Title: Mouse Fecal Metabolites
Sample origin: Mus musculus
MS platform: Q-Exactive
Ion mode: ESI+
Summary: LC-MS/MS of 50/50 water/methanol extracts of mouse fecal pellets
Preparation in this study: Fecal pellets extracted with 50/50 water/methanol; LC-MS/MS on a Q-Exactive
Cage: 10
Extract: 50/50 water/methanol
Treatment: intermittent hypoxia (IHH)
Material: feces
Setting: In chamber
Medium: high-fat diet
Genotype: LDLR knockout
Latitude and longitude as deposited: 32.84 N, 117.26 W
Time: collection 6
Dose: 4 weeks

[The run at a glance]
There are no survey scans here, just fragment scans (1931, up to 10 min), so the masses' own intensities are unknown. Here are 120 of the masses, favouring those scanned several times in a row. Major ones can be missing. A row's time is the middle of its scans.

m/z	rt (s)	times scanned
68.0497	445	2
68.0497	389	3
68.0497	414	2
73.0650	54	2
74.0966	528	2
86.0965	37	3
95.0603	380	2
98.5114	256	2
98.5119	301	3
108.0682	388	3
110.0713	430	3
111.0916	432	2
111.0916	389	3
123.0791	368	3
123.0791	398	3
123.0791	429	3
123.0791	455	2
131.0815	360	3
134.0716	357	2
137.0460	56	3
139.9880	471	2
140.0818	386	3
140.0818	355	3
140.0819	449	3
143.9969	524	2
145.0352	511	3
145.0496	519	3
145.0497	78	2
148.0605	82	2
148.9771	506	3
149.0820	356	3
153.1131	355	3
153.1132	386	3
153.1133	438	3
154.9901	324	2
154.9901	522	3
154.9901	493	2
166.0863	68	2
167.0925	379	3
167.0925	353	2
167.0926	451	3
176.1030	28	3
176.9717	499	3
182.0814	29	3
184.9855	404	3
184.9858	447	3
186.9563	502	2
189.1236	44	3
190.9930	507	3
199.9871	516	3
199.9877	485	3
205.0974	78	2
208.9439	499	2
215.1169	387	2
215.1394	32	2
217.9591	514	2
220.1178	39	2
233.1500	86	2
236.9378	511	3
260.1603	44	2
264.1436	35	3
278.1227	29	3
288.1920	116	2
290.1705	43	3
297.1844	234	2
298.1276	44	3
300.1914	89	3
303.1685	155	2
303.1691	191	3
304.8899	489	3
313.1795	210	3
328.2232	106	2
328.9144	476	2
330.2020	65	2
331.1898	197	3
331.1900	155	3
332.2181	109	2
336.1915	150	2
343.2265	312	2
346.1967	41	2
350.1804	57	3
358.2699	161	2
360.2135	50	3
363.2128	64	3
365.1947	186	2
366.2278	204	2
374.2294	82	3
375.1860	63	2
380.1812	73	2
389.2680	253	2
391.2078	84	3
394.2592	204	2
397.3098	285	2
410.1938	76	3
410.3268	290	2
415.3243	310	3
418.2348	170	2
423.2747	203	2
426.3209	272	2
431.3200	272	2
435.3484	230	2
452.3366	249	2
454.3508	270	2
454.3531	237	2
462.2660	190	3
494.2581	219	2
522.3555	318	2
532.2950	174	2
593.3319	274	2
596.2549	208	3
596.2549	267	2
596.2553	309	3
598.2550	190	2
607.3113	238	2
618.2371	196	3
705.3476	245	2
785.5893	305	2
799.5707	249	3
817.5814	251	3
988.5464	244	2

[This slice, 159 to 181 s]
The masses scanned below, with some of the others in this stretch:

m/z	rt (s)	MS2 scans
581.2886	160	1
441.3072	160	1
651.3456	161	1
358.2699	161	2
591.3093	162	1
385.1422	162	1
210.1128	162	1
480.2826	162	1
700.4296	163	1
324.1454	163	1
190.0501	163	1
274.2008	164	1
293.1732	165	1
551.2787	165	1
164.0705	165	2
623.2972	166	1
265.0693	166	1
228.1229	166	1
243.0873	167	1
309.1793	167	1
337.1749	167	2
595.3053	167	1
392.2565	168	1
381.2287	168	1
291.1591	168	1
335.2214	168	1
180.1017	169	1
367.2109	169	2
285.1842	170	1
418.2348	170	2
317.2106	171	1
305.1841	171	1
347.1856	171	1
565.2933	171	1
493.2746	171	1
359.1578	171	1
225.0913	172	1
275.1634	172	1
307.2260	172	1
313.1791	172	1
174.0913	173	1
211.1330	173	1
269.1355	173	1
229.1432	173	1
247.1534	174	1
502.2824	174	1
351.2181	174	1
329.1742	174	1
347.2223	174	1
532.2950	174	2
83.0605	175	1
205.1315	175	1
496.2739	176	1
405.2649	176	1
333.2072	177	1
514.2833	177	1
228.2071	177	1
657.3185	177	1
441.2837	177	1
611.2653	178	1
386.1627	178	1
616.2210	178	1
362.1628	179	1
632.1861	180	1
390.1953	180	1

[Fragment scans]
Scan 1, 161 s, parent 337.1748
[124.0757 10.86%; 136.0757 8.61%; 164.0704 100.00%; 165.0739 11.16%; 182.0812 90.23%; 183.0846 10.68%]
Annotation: Ion C17H25N2O5+, likely [M+H]+ of C17H24N2O5; structure open. This scan alone may not settle the call. Estimated probability 0.81.
Peak assignments:
- 124.0757 C7H10NO+
- 136.0757 C8H10NO+
- 164.0704 C9H10NO2+ (C8H15NO3 lost)
- 182.0812 C9H12NO3+ (C8H13NO2 lost)

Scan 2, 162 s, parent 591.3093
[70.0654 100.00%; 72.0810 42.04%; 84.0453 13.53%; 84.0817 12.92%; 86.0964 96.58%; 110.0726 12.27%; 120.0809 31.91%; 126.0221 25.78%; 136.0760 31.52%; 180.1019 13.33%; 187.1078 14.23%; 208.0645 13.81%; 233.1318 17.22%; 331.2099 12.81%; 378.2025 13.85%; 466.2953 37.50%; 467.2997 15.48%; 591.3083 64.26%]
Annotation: Tentative composition C28H43N6O8+. The call may need more than this one scan. Estimated probability 0.60.
Peak assignments:
- 70.0654 C4H8N+
- 72.0810 C4H10N+
- 84.0453 C4H6NO+
- 84.0817 C5H10N+
- 86.0964 C5H12N+
- 120.0809 C8H10N+
- 136.0760 C8H10NO+
- 180.1019 C10H14NO2+
- 187.1078 C8H15N2O3+
- 233.1318 C18H17+
- 378.2025 C19H28N3O5+
- 591.3083 C28H43N6O8+ precursor

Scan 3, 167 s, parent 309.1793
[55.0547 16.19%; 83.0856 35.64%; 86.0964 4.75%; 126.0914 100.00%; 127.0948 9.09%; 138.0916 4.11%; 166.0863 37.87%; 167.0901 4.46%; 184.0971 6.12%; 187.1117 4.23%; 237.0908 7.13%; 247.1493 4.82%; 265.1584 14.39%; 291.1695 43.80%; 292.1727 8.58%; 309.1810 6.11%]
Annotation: Mass differences fit H2O to 291.1695. Tentative formulas, best first: C16H25N2O4+, score 0.70. If right, neutral C16H24N2O4, [M+H]+. Under C16H25N2O4+: peaks explained: 291.1695 C16H23N2O3+, 187.1117 C13H15O+, 184.0971 C9H14NO3+, 166.0863 C9H12NO2+, 138.0916 C8H12NO+, 126.0914 C7H12NO+, 86.0964 C5H12N+, 83.0856 C6H11+, 55.0547 C4H7+.

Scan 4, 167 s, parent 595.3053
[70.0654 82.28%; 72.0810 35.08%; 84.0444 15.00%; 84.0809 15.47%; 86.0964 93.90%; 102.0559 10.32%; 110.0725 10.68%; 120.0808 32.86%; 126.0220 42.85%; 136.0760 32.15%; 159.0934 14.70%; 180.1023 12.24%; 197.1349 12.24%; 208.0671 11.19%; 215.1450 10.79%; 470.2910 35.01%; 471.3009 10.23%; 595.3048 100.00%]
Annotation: Low-mass fragments fit 120.0808 C8H10N+, 102.0559 C4H8NO2+, 86.0964 C5H12N+, 84.0809 C5H10N+, 84.0444 C4H6NO+, 72.0810 C4H10N+, 70.0654 C4H8N+. Commonly read as 120.0808 (phenylalanine immonium), 86.0964 (leucine or isoleucine immonium), 84.0809 (lysine or pipecolate immonium), though other structures fit.

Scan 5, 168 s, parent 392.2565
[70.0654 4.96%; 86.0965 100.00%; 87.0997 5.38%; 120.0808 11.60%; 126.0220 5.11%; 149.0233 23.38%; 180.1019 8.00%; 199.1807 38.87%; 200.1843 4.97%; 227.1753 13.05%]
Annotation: Tentatively Leu-Leu-Phe, CC(C)CC(N)C(=O)NC(CC(C)C)C(=O)NC(Cc1ccccc1)C(=O)O or a related isomer (C21H33N3O4, [M+H]+). Estimated probability 0.52. Likely class: Polypeptides. This scan alone may not settle the call.
Ranked candidates for C21H33N3O4 [M+H]+:
- Leu-Leu-Phe, CC(C)CC(N)C(=O)NC(CC(C)C)C(=O)NC(Cc1ccccc1)C(=O)O 19%
- Ile-Leu-Phe, CCC(C)C(N)C(=O)NC(CC(C)C)C(=O)NC(Cc1ccccc1)C(=O)O 5%
- Leu-Ile-Phe, CCC(C)C(NC(=O)C(N)CC(C)C)C(=O)NC(Cc1ccccc1)C(=O)O 4%
- Ile-Ile-Phe, CCC(C)C(N)C(=O)NC(C(=O)NC(Cc1ccccc1)C(=O)O)C(C)CC 3%
- other 69%
Peak assignments:
- 70.0654 C4H8N+
- 86.0965 C5H12N+
- 120.0808 C8H10N+
- 149.0233 C8H5O3+
- 180.1019 C10H14NO2+
- 199.1807 C11H23N2O+ (C10H11NO3 lost)
- 227.1753 C12H23N2O2+ (C9H11NO2 lost)

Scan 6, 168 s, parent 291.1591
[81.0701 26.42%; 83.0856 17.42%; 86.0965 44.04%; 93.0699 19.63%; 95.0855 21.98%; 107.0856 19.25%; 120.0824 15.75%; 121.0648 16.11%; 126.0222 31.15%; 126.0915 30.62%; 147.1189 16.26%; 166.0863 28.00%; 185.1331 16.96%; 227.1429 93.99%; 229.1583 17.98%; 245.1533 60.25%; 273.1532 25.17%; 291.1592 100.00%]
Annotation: Mass differences fit CH2O2 to 245.1533, CH2O2 + H2O to 227.1429. Low-mass fragments fit 107.0856 C8H11+, 95.0855 C7H11+, 93.0699 C7H9+, 86.0965 C5H12N+, 83.0856 C6H11+, 81.0701 C6H9+. Commonly read as 86.0965 (leucine or isoleucine immonium), though other structures fit.

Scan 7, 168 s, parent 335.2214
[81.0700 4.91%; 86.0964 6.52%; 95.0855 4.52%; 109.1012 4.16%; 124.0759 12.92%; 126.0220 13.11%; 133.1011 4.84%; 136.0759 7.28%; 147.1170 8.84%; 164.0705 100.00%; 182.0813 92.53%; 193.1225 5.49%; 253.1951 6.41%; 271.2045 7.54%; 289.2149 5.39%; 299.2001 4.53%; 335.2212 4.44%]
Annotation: The ion is C20H31O4+. This scan alone may not settle the call. Much of the strong signal is not assigned to this ion.

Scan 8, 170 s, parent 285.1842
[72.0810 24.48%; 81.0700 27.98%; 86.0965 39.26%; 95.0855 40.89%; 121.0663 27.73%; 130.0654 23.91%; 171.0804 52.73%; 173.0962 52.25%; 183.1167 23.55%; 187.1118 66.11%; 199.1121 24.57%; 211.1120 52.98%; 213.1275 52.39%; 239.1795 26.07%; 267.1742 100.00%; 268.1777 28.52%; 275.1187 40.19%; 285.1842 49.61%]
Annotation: Mass differences fit H2O to 267.1742, CH2O2 to 239.1795. Low-mass fragments fit 95.0855 C7H11+, 86.0965 C5H12N+, 81.0700 C6H9+, 72.0810 C4H10N+. Commonly read as 86.0965 (leucine or isoleucine immonium), though other structures fit.

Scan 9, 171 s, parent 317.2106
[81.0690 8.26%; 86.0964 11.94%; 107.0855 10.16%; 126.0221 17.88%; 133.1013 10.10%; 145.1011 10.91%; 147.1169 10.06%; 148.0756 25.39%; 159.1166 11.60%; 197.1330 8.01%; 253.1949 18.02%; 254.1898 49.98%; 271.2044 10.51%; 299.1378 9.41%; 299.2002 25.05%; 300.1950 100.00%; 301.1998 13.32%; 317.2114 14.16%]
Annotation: Mass differences fit H2O to 299.2002, CH2O2 to 271.2044, CH2O2 + H2O to 253.1949. Low-mass fragments fit 147.1169 C11H15+, 145.1011 C11H13+, 133.1013 C10H13+, 107.0855 C8H11+, 86.0964 C5H12N+.

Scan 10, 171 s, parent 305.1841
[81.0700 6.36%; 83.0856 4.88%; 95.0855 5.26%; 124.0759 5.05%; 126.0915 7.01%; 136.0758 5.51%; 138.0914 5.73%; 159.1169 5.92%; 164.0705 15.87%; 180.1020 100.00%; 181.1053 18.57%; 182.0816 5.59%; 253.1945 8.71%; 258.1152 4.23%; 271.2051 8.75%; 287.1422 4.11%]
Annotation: Tentative composition C17H25N2O3+. This scan alone may not settle the call. Estimated probability 0.72.
Peak assignments:
- 81.0700 C6H9+
- 83.0856 C6H11+
- 95.0855 C7H11+
- 124.0759 C7H10NO+ (C10H15NO2 lost)
- 126.0915 C7H12NO+ (C10H13NO2 lost)
- 136.0758 C8H10NO+ (C9H15NO2 lost)
- 138.0914 C8H12NO+ (C9H13NO2 lost)
- 159.1169 C12H15+ (C5H10N2O3 lost)
- 164.0705 C9H10NO2+ (C8H15NO lost)
- 180.1020 C10H14NO2+ (C7H11NO lost)
- 182.0816 C9H12NO3+ (C8H13N lost)

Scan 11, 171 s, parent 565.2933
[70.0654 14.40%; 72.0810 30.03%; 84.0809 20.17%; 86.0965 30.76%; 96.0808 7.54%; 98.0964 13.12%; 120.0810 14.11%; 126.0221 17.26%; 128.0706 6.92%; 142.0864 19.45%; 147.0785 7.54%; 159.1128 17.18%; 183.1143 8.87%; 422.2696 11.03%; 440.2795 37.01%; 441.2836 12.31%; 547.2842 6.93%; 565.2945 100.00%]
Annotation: Tentative composition C26H41N6O8+. This ion alone may not settle the call. Estimated probability 0.70.
Peak assignments:
- 70.0654 C4H8N+
- 72.0810 C4H10N+
- 84.0809 C5H10N+
- 86.0965 C5H12N+
- 96.0808 C6H10N+
- 98.0964 C6H12N+
- 120.0810 C8H10N+
- 128.0706 C6H10NO2+
- 142.0864 C7H12NO2+
- 159.1128 C7H15N2O2+
- 183.1143 C9H15N2O2+
- 547.2842 C26H39N6O7+ (H2O lost)
- 565.2945 C26H41N6O8+ precursor

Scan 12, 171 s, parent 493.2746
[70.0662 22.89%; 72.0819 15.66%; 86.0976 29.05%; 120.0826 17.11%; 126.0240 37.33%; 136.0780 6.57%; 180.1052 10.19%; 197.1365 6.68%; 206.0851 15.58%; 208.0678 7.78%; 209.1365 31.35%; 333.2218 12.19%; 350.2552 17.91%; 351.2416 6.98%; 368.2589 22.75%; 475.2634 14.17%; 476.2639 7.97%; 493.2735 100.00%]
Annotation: Mass differences fit H2O to 475.2634. Low-mass fragments fit 86.0976 C5H12N+, 72.0819 C4H10N+, 70.0662 C4H8N+. Commonly read as 86.0976 (leucine or isoleucine immonium), 70.0662 (proline immonium), though other structures fit. Tentative formulas, best first: C26H41N2O5S+, score 0.11.

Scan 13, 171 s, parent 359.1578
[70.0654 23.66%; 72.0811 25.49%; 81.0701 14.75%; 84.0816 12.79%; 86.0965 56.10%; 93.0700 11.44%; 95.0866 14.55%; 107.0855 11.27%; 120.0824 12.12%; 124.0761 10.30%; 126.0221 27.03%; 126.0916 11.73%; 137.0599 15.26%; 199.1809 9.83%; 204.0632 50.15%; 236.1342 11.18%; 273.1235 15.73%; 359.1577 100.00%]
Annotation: Appears at about the same time as scan 1, and the two masses fit one molecule, C17H24N2O5, as [M+H]+ there and [M+Na]+ here. So this ion is probably C17H24N2NaO5+.
Peak assignments:
- 70.0654 C4H8N+
- 72.0811 C4H10N+
- 81.0701 C6H9+
- 84.0816 C5H10N+
- 86.0965 C5H12N+
- 93.0700 C7H9+
- 95.0866 C7H11+
- 107.0855 C8H11+
- 124.0761 C7H10NO+
- 126.0916 C7H12NO+
- 137.0599 C8H9O2+
- 204.0632 C9H11NNaO3+ (C8H13NO2 lost)
- 359.1577 C17H24N2NaO5+ precursor

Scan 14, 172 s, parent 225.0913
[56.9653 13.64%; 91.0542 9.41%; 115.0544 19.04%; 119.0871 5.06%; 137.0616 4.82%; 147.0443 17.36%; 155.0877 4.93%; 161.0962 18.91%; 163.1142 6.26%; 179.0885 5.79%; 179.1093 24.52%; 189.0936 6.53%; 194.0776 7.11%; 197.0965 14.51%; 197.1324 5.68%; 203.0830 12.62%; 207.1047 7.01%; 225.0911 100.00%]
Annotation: Mass differences fit CO to 197.0965, C6H6 to 147.0443. Low-mass fragments fit 115.0544 C9H7+, 91.0542 C7H7+. Commonly read as 91.0542 (benzyl or tropylium), though other structures fit.

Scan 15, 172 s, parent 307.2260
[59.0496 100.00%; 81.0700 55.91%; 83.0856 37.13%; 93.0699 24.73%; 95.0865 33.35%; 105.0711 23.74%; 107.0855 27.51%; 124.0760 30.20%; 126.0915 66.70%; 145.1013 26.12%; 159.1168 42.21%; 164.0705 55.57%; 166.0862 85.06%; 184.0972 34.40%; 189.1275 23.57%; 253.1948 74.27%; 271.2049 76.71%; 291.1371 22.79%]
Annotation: Mass differences fit 2 H2O to 271.2049, 3 H2O to 253.1948. Low-mass fragments fit 159.1168 C12H15+, 145.1013 C11H13+, 107.0855 C8H11+, 95.0865 C7H11+, 93.0699 C7H9+, 83.0856 C6H11+, 81.0700 C6H9+, 59.0496 C3H7O+.

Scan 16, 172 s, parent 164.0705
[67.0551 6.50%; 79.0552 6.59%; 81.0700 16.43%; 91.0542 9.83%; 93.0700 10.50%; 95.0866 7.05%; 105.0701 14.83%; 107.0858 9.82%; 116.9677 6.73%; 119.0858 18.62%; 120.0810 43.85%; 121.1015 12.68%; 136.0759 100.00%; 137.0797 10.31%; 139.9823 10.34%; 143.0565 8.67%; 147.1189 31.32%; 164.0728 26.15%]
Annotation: Tentative composition C9H10NO2+. Estimated probability 0.74.
Peak assignments:
- 67.0551 C5H7+ (C4H3NO2 lost)
- 79.0552 C6H7+ (C3H3NO2 lost)
- 81.0700 C6H9+ (C3HNO2 lost)
- 91.0542 C7H7+ (C2H3NO2 lost)
- 93.0700 C7H9+ (C2HNO2 lost)
- 105.0701 C8H9+ (CHNO2 lost)
- 120.0810 C8H10N+ (CO2 lost)
- 136.0759 C8H10NO+ (CO lost)

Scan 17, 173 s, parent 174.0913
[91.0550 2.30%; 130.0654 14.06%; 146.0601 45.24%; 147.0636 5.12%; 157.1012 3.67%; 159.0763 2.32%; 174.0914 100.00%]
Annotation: Ion C11H12NO+, likely [M+H]+ of C11H11NO; structure open. Estimated probability 0.85.
Peak assignments:
- 91.0550 C7H7+ (C4H5NO lost)
- 130.0654 C9H8N+ (C2H4O lost)
- 146.0601 C9H8NO+ (C2H4 lost)
- 174.0914 C11H12NO+ precursor

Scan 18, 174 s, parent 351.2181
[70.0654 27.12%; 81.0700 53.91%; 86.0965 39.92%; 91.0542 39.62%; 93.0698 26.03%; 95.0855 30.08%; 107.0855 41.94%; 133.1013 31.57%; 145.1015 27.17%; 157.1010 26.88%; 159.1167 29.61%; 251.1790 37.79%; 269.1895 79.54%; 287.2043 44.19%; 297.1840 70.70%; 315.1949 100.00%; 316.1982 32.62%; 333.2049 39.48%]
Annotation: Mass differences fit CH2O2 + H2O to 287.2043. Low-mass fragments fit 159.1167 C12H15+, 145.1015 C11H13+, 133.1013 C10H13+, 107.0855 C8H11+, 95.0855 C7H11+, 93.0698 C7H9+, 91.0542 C7H7+, 86.0965 C5H12N+, 81.0700 C6H9+, 70.0654 C4H8N+. Commonly read as 91.0542 (benzyl or tropylium), 86.0965 (leucine or isoleucine immonium), 70.0654 (proline immonium), though other structures fit.

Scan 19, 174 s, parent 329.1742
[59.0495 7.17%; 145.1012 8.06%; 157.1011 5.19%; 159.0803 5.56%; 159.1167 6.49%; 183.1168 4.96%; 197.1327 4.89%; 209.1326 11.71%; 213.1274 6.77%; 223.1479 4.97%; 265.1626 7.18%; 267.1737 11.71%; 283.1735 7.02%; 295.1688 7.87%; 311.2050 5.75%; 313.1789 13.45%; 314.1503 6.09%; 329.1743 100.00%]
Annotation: Mass differences fit C5H8O4 to 197.1327, C6H10O4 to 183.1168. Low-mass fragments fit 157.1011 C12H13+, 145.1012 C11H13+, 59.0495 C3H7O+.

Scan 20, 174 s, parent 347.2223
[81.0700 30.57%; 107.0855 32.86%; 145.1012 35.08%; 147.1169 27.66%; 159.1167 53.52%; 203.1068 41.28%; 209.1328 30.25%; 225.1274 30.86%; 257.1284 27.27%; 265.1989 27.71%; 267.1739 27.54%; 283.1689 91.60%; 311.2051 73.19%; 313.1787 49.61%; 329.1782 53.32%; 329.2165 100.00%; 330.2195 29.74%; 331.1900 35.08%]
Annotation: Ion C21H31O4+, likely [M+H]+ of C21H30O4; structure open. Estimated probability 0.82.
Peak assignments:
- 81.0700 C6H9+
- 107.0855 C8H11+
- 145.1012 C11H13+
- 147.1169 C11H15+
- 159.1167 C12H15+ (C9H16O4 lost)
- 203.1068 C13H15O2+ (C8H16O2 lost)
- 267.1739 C19H23O+
- 283.1689 C19H23O2+
- 313.1787 C20H25O3+
- 331.1900 C20H27O4+ (CH4 lost)

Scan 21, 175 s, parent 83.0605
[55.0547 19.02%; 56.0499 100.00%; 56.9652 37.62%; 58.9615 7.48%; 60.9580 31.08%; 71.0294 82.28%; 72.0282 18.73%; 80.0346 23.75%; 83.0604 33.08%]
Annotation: The ion is C4H7N2+. This scan alone may not settle the call. Much of the strong signal is not assigned to this ion.

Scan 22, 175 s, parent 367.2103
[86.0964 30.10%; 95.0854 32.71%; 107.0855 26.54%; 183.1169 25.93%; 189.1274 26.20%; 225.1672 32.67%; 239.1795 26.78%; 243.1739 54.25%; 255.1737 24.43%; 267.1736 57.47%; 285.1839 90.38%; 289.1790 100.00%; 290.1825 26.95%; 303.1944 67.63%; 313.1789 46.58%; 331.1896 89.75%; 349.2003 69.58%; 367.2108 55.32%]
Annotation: Mass differences fit H2O to 349.2003, 2 H2O to 331.1896, 3 H2O to 313.1789, CH2O2 + H2O to 303.1944. Low-mass fragments fit 107.0855 C8H11+, 95.0854 C7H11+, 86.0964 C5H12N+. Commonly read as 86.0964 (leucine or isoleucine immonium), though other structures fit.

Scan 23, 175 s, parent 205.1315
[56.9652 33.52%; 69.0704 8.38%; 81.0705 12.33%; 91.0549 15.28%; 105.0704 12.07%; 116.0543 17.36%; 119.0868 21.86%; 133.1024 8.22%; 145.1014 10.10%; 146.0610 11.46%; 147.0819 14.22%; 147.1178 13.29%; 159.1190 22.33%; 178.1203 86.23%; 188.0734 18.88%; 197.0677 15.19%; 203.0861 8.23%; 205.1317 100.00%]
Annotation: Tentative composition C10H18N2NaO+. This scan alone may not settle the call.

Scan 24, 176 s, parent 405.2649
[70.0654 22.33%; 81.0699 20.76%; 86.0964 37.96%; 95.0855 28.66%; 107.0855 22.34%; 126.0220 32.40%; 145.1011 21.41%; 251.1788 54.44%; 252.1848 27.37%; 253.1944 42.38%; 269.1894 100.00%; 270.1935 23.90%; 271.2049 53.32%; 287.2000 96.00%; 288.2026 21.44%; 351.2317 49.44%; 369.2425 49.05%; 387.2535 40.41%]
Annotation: Mass differences fit H2O to 387.2535, 2 H2O to 369.2425, 3 H2O to 351.2317. Low-mass fragments fit 145.1011 C11H13+, 107.0855 C8H11+, 95.0855 C7H11+, 86.0964 C5H12N+, 81.0699 C6H9+, 70.0654 C4H8N+. Commonly read as 86.0964 (leucine or isoleucine immonium), 70.0654 (proline immonium), though other structures fit.

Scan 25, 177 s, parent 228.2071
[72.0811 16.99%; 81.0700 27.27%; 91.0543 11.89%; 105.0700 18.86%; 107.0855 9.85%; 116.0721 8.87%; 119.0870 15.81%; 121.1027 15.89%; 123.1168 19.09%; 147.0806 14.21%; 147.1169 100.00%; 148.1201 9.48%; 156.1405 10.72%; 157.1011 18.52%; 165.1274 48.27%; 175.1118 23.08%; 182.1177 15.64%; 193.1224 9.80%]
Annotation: Tentative composition C12H26N3O+. The call may need more than this one scan.

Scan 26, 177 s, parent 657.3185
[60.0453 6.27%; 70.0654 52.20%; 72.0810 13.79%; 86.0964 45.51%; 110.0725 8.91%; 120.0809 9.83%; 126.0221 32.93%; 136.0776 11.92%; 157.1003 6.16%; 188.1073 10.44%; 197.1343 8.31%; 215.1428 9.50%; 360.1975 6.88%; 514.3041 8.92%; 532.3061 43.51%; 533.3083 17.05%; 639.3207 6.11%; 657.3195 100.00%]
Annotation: Low-mass fragments fit 120.0809 C8H10N+, 86.0964 C5H12N+, 72.0810 C4H10N+, 70.0654 C4H8N+, 60.0453 C2H6NO+. Commonly read as 120.0809 (phenylalanine immonium), 86.0964 (leucine or isoleucine immonium), 70.0654 (proline immonium), though other structures fit.

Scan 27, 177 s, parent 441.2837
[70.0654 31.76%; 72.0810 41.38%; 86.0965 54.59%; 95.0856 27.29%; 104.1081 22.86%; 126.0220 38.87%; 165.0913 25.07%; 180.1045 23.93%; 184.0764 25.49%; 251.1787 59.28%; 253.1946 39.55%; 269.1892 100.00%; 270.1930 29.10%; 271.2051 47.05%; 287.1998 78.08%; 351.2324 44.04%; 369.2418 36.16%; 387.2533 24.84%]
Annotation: Mass differences fit 3 H2O to 387.2533. Low-mass fragments fit 104.1081 C5H14NO+, 95.0856 C7H11+, 86.0965 C5H12N+, 72.0810 C4H10N+, 70.0654 C4H8N+. Commonly read as 104.1081 (choline), 86.0965 (leucine or isoleucine immonium), 70.0654 (proline immonium), though other structures fit.

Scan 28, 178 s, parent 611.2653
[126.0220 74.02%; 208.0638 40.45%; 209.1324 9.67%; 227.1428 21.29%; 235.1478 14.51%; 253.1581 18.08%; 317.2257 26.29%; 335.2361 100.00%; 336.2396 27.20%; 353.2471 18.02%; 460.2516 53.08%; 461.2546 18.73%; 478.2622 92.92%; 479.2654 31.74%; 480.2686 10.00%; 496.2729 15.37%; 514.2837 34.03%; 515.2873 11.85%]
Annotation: Ion C26H47N2O10S2+, likely [M+NH4]+ of C26H43NO10S2; structure open. Estimated probability 0.84.
Peak assignments:
- 126.0220 C2H8NO3S+
- 208.0638 C7H14NO4S+
- 227.1428 C16H19O+
- 496.2729 C23H46NO6S2+ (C3HNO4 lost)
- 514.2837 C26H44NO7S+ (H3NO3S lost)

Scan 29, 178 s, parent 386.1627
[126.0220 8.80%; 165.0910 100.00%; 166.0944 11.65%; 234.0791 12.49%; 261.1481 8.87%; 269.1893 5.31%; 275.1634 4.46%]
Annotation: [M+H]+ of C18H27NO6S; best candidate, uncertain: alpha-CEHC taurine, Cc1c(C)c2c(c(C)c1O)CCC(C)(CCC(=O)NCCS(=O)(=O)O)O2. Estimated probability 0.67.
Ranked candidates for C18H27NO6S [M+H]+:
- alpha-CEHC taurine, Cc1c(C)c2c(c(C)c1O)CCC(C)(CCC(=O)NCCS(=O)(=O)O)O2 67%
- other 33%
Peak assignments:
- 126.0220 C2H8NO3S+
- 165.0910 C10H13O2+
- 234.0791 C9H16NO4S+ (C9H12O2 lost)
- 261.1481 C16H21O3+ (C2H7NO3S lost)
- 275.1634 C17H23O3+ (CH5NO3S lost)

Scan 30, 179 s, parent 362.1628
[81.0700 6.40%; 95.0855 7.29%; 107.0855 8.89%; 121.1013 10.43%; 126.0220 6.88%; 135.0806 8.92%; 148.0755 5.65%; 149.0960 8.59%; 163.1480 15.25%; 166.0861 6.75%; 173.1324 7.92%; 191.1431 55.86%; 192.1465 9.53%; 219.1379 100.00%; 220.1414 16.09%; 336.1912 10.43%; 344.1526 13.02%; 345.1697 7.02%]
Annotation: Tentative composition C16H28NO6S+. This ion alone may not settle the call. Estimated probability 0.53.
Peak assignments:
- 81.0700 C6H9+
- 95.0855 C7H11+
- 107.0855 C8H11+
- 121.1013 C9H13+
- 126.0220 C2H8NO3S+
- 135.0806 C9H11O+
- 148.0755 C9H10NO+
- 149.0960 C10H13O+
- 163.1480 C12H19+ (C4H9NO6S lost)
- 166.0861 C9H12NO2+ (C7H16O4S lost)
- 173.1324 C13H17+
- 191.1431 C13H19O+ (C3H9NO5S lost)
- 219.1379 C14H19O2+
- 344.1526 C16H26NO5S+ (H2O lost)

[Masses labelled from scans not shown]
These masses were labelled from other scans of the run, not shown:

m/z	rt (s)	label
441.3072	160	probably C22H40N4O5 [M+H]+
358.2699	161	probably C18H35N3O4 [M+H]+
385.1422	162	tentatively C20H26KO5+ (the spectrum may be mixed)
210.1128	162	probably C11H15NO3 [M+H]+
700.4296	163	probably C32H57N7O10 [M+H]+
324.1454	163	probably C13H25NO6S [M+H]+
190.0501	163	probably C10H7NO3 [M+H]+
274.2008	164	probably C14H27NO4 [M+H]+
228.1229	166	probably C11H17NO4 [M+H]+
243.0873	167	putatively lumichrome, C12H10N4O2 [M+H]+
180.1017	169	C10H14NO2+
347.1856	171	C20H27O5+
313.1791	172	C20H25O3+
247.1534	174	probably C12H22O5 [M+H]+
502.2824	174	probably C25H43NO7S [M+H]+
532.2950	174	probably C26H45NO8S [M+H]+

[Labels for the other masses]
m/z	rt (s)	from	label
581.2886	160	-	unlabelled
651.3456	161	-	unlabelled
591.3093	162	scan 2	tentatively C28H43N6O8+
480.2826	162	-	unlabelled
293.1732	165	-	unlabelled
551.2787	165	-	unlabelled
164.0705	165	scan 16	tentatively C9H10NO2+
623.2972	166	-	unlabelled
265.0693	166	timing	probably [M+Na]+ of the molecule that gives 243.0873 (putatively lumichrome)
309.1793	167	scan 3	unlabelled
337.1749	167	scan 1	probably C17H24N2O5 [M+H]+
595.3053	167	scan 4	unlabelled
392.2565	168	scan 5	tentatively Leu-Leu-Phe or an isomer, C21H33N3O4 [M+H]+
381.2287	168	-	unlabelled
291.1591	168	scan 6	unlabelled
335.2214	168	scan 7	probably C20H31O4+ (the spectrum may be mixed)
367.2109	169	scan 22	unlabelled
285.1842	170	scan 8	unlabelled
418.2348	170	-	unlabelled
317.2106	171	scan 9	unlabelled
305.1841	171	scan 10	tentatively C17H25N2O3+
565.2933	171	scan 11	tentatively C26H41N6O8+
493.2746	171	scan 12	unlabelled
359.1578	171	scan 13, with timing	probably [M+Na]+ of the molecule that gives 337.1749 (C17H24N2O5)
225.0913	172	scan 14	unlabelled
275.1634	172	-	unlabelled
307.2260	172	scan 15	unlabelled
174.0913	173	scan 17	probably C11H11NO [M+H]+
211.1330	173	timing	probably [M+H-2H2O]+ of the molecule that gives 247.1534 (C12H22O5)
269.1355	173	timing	probably [M+Na]+ of the molecule that gives 247.1534 (C12H22O5)
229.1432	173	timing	probably [M+H-H2O]+ of the molecule that gives 247.1534 (C12H22O5)
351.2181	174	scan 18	unlabelled
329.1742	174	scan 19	unlabelled
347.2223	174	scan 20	probably C21H30O4 [M+H]+
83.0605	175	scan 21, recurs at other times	probably C4H7N2+ (the spectrum may be mixed) (perhaps background, or a peak's tail)
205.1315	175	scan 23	tentatively C10H18N2NaO+
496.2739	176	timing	probably [M+H-2H2O]+ of the molecule that gives 532.2950 (C26H45NO8S)
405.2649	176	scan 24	unlabelled
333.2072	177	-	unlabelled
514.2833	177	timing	probably [M+H-H2O]+ of the molecule that gives 532.2950 (C26H45NO8S)
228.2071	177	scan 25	tentatively C12H26N3O+
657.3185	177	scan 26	unlabelled
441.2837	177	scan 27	unlabelled
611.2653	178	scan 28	probably C26H43NO10S2 [M+NH4]+
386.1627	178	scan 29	tentatively alpha-CEHC taurine, C18H27NO6S [M+H]+
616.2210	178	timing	probably [M+Na]+ of the molecule that gives 611.2653 (C26H43NO10S2)
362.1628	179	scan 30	tentatively C16H28NO6S+
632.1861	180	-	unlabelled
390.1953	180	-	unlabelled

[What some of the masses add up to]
- At 167 s, 2 masses probably come from one molecule, putatively lumichrome (C12H10N4O2): 243.0873 [M+H]+ and 265.0693 [M+Na]+.
- At 167 s, 2 masses probably come from one molecule, C17H24N2O5: 337.1749 [M+H]+ and 359.1578 [M+Na]+.
- At 174 s, 4 masses probably come from one molecule, C12H22O5: 247.1534 [M+H]+, 269.1355 [M+Na]+, 229.1432 [M+H-H2O]+ and 211.1330 [M+H-2H2O]+.
- At 174 s, 3 masses probably come from one molecule, C26H45NO8S: 532.2950 [M+H]+, 514.2833 [M+H-H2O]+ and 496.2739 [M+H-2H2O]+.
- At 178 s, 2 masses probably come from one molecule, C26H43NO10S2: 611.2653 [M+NH4]+ and 616.2210 [M+Na]+.